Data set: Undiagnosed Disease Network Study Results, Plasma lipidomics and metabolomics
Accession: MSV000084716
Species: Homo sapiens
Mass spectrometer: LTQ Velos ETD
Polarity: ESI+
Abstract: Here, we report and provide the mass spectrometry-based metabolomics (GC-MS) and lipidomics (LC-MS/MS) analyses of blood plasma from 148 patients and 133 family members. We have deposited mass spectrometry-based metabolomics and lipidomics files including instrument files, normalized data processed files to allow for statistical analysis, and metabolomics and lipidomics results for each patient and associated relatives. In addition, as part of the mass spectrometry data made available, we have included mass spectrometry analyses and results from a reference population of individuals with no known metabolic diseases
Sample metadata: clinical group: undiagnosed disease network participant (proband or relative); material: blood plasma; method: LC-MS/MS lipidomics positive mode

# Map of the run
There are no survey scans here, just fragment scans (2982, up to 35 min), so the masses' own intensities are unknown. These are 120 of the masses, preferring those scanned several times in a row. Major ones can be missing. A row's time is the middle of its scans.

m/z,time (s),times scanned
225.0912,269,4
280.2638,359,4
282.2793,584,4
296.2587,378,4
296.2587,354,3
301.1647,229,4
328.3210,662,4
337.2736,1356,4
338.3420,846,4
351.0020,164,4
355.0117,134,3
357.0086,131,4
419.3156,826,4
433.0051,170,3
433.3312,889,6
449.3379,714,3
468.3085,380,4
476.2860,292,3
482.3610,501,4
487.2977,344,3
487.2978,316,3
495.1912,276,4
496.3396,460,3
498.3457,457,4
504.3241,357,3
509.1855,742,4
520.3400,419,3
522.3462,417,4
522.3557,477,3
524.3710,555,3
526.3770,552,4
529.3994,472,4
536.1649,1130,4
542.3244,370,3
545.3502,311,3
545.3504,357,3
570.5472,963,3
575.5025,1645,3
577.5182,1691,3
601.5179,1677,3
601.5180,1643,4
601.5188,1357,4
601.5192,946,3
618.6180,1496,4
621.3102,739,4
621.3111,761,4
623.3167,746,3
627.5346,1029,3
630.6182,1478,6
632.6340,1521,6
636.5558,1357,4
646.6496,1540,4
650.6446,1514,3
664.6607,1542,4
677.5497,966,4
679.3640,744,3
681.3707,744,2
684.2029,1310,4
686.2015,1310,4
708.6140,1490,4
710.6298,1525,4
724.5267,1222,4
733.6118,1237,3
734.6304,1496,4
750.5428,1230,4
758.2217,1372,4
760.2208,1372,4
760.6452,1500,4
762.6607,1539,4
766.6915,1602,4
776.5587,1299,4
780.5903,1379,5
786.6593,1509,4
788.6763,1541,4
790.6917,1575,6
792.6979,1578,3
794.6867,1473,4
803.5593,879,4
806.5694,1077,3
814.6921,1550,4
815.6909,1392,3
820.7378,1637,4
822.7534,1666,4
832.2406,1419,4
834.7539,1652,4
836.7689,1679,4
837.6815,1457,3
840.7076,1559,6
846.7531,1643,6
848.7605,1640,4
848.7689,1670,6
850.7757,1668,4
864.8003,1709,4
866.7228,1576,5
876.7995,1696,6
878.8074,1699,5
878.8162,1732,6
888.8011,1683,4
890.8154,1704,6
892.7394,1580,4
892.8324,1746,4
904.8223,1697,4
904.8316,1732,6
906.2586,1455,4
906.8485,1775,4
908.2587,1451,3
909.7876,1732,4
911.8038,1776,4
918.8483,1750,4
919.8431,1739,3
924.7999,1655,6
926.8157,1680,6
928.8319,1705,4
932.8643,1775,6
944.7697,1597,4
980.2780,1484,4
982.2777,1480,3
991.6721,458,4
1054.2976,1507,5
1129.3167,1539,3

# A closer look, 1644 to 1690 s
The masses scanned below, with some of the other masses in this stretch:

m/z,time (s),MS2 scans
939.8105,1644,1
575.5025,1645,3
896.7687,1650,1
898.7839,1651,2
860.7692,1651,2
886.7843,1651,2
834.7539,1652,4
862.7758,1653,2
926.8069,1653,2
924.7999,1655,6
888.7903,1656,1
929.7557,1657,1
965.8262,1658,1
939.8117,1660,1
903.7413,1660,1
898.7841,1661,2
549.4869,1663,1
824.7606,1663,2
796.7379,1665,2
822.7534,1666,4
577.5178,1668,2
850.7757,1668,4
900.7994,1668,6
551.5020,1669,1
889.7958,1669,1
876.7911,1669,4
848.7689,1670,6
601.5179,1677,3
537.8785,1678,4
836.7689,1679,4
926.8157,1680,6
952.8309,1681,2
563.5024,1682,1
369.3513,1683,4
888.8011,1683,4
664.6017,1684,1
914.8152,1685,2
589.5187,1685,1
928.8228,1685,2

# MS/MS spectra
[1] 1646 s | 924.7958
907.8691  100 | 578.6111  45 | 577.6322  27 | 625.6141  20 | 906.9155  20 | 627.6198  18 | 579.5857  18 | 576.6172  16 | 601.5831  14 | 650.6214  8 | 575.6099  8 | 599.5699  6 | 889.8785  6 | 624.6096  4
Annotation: Best ion formula, uncertain: C59H106NO6+. A better scan would help confirm this.

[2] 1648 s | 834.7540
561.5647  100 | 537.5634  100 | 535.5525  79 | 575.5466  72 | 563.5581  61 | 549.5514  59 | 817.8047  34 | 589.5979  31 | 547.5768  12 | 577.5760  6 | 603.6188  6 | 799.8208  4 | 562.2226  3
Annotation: Best ion formula, uncertain: C52H100NO6+.

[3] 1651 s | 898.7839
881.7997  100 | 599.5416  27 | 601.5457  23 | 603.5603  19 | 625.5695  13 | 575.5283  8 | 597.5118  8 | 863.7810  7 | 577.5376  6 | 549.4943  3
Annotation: Best ion formula, uncertain: C57H104NO6+. Some main peaks are unassigned, so the spectrum may be mixed.

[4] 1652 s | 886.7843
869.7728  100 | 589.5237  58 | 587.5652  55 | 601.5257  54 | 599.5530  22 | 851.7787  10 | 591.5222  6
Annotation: Ion formula C56H104NO6+; adduct and structure open.

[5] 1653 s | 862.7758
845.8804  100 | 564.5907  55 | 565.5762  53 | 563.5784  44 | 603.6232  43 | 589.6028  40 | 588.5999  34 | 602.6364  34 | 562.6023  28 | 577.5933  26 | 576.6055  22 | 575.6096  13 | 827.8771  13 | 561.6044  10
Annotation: Best ion formula, uncertain: C54H102NO6+. What was isolated is the M+2 isotope of that ion.

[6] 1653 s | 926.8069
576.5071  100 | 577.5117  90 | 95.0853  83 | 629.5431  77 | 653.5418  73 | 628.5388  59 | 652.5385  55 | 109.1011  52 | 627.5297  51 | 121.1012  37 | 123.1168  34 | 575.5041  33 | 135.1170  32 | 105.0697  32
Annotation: Ion formula C59H106NO6+; adduct and structure open. What was isolated is the M+2 isotope of that ion.

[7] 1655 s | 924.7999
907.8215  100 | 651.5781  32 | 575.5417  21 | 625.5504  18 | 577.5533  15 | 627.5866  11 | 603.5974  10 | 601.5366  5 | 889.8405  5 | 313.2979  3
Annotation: Best ion formula, uncertain: C59H106NO6+.

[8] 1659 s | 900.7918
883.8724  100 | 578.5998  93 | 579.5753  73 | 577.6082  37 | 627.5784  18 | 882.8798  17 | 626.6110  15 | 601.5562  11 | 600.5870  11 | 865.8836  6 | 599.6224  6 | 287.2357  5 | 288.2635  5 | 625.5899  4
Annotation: Best ion formula, uncertain: C57H104NO6+. What was isolated is the M+2 isotope of that ion.

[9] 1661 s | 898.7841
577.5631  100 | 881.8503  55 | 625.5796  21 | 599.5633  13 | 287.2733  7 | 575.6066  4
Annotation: Best ion formula, uncertain: C57H104NO6+.

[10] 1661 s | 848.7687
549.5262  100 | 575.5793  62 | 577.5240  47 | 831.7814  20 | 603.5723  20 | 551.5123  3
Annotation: Ion C53H102NO6+, likely [M+NH4]+ of C53H98O6; structure open. Class: Glycerolipids.
Annotated peaks: 549.5262: C36H69O3+; 575.5793: C39H75O2+; 603.5723: C40H75O3+

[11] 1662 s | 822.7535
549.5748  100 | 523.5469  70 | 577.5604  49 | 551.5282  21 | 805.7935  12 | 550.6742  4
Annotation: Best ion formula, uncertain: C51H100NO6+. A better scan would help confirm this.

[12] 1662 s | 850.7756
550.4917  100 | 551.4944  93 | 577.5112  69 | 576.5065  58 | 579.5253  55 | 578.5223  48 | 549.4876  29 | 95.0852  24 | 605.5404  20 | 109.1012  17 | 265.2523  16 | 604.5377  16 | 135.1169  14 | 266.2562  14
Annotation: Best ion formula, uncertain: C53H102NO6+. What was isolated is the M+2 isotope of that ion.

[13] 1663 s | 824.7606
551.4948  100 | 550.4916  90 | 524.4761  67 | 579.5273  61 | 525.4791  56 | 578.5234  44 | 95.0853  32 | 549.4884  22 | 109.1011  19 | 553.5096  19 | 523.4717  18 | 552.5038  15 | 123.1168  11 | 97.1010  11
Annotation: Best ion formula, uncertain: C51H100NO6+. What was isolated is the M+2 isotope of that ion.

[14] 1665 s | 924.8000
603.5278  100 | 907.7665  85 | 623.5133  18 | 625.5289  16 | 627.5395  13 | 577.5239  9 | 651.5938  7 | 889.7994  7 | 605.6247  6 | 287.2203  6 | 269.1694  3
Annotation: Ion formula C59H106NO6+; adduct and structure open.

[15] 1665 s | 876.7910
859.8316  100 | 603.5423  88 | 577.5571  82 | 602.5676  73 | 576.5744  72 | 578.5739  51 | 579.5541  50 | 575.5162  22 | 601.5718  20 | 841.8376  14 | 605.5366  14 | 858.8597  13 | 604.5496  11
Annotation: Best ion formula, uncertain: C55H104NO6+. What was isolated is the M+2 isotope of that ion.

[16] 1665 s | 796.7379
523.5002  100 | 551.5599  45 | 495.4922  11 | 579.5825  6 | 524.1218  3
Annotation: Best ion formula, uncertain: C49H98NO6+. A better scan would help confirm this.

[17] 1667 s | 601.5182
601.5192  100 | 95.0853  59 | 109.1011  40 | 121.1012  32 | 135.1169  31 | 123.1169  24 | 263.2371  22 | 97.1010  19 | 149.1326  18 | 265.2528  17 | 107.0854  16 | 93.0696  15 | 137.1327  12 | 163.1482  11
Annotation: Best ion formula, uncertain: C39H69O4+.
Annotated peaks: 93.0696: C7H9+; 95.0853: C7H11+; 97.1010: C7H13+; 107.0854: C8H11+; 109.1011: C8H13+; 121.1012: C9H13+; 123.1169: C9H15+; 135.1169: C10H15+; 137.1327: C10H17+; 149.1326: C11H17+; 163.1482: C12H19+; 263.2371: C18H31O+; 265.2528: C18H33O+; 601.5192: precursor

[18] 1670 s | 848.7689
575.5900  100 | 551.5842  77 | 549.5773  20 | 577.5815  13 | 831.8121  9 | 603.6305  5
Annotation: Ion formula C53H102NO6+; adduct and structure open. A better scan would help confirm this.

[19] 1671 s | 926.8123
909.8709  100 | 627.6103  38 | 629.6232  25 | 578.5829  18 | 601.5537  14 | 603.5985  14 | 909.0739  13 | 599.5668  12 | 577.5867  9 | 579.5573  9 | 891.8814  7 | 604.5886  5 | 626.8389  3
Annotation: Ion formula C59H108NO6+; adduct and structure open. A better scan would help confirm this.

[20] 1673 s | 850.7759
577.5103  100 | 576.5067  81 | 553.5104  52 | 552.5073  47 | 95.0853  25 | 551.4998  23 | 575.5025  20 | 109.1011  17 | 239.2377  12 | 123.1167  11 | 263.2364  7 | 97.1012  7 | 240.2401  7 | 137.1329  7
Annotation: Ion formula C53H102NO6+; adduct and structure open. What was isolated is the M+2 isotope of that ion.

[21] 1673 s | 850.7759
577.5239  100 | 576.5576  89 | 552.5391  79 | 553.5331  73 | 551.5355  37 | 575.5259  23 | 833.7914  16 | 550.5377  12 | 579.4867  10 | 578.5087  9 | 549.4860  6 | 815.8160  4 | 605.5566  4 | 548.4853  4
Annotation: Ion formula C53H102NO6+; adduct and structure open. What was isolated is the M+2 isotope of that ion.

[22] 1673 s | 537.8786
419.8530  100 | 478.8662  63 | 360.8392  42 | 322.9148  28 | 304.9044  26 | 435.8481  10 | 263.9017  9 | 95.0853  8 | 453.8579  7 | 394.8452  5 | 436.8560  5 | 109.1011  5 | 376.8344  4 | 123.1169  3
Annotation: Likely inorganic or metal-containing ion.

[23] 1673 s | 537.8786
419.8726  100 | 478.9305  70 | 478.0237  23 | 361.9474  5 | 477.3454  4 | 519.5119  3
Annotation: Likely inorganic or metal-containing ion.

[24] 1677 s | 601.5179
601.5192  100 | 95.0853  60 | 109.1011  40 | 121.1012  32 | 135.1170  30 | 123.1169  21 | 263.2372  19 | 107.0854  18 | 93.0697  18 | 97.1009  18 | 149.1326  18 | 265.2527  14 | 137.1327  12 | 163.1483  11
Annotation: Ion C39H69O4+, likely [M+H-H2O]+ of C39H70O5; structure open.
Annotated peaks: 93.0697: C7H9+; 95.0853: C7H11+; 97.1009: C7H13+; 107.0854: C8H11+; 109.1011: C8H13+; 121.1012: C9H13+; 123.1169: C9H15+; 135.1170: C10H15+; 137.1327: C10H17+; 149.1326: C11H17+; 163.1483: C12H19+; 263.2372: C18H31O+; 265.2527: C18H33O+; 601.5192: precursor

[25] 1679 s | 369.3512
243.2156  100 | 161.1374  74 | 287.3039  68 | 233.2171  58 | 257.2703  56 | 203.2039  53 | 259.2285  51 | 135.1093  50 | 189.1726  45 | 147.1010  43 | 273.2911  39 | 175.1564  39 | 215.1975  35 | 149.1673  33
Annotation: Best ion formula, uncertain: C27H45+. A better scan would help confirm this. Some main peaks are unassigned, so the spectrum may be mixed.

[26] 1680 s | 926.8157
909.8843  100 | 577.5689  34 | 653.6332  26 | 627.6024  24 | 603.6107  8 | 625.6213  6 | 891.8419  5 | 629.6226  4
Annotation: Best ion formula, uncertain: C59H108NO6+. Some main peaks are unassigned, so the spectrum may be mixed.

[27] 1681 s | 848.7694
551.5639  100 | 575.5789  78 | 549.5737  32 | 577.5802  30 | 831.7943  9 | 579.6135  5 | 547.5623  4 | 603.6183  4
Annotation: Ion formula C53H102NO6+; adduct and structure open. Class: Glycerolipids. A better scan would help confirm this.
Annotated peaks: 575.5789: C39H75O2+

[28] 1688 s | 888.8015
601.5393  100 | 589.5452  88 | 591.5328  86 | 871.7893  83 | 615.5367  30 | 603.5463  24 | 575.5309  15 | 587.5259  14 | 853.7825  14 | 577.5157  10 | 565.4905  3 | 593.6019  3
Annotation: Ion formula C56H106NO6+; adduct and structure open. Class: Glycerolipids.
Annotated peaks: 587.5259: C35H71O6+; 589.5452: C38H71NO3+•; 591.5328: C38H71O4+; 601.5393: C36H73O6+; 615.5367: C40H71O4+

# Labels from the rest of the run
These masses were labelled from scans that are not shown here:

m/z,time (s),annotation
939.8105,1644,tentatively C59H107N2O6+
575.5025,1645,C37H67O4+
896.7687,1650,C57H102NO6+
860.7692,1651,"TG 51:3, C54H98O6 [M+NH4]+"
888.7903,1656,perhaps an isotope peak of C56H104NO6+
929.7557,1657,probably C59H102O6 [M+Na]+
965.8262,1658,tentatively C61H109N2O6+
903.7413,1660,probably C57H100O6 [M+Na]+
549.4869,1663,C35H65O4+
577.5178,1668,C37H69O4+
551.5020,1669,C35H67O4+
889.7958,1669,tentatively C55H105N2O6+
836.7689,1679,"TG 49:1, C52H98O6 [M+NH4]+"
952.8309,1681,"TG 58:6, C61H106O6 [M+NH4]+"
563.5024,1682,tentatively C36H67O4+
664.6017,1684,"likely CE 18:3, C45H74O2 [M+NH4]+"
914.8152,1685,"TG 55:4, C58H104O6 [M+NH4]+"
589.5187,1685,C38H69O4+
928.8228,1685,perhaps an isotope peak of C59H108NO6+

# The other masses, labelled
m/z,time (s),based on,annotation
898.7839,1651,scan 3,tentatively C57H104NO6+ (the spectrum may be mixed)
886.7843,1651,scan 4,probably C56H104NO6+
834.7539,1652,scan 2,tentatively C52H100NO6+
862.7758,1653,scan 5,perhaps an isotope peak of C54H102NO6+
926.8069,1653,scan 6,perhaps an isotope peak of C59H106NO6+
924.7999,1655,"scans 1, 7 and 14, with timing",probably [M+NH4]+ of the molecule that gives 929.7557 (C59H102O6)
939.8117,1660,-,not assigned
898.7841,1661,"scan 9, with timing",probably [M+NH4]+ of the molecule that gives 903.7413 (C57H100O6)
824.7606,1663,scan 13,perhaps an isotope peak of C51H100NO6+
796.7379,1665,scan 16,tentatively C49H98NO6+
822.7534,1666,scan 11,tentatively C51H100NO6+
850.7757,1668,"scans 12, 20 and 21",perhaps an isotope peak of C53H102NO6+
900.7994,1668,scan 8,perhaps an isotope peak of C57H104NO6+
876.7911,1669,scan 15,perhaps an isotope peak of C55H104NO6+
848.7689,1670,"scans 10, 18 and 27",probably C53H98O6 [M+NH4]+
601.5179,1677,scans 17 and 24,probably C39H70O5 [M+H-H2O]+
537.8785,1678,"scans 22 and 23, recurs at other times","probably an inorganic or metal-containing ion (perhaps background, or a peak's tail)"
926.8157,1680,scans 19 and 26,probably C59H108NO6+
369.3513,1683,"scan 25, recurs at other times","tentatively C27H45+ (the spectrum may be mixed) (perhaps background, or a peak's tail)"
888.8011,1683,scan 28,C56H106NO6+

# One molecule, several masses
- At 1657 s, 2 masses probably come from one molecule, C59H102O6: 929.7557 [M+Na]+ and 924.7999 [M+NH4]+.
- At 1660 s, 2 masses probably come from one molecule, C57H100O6: 903.7413 [M+Na]+ and 898.7841 [M+NH4]+.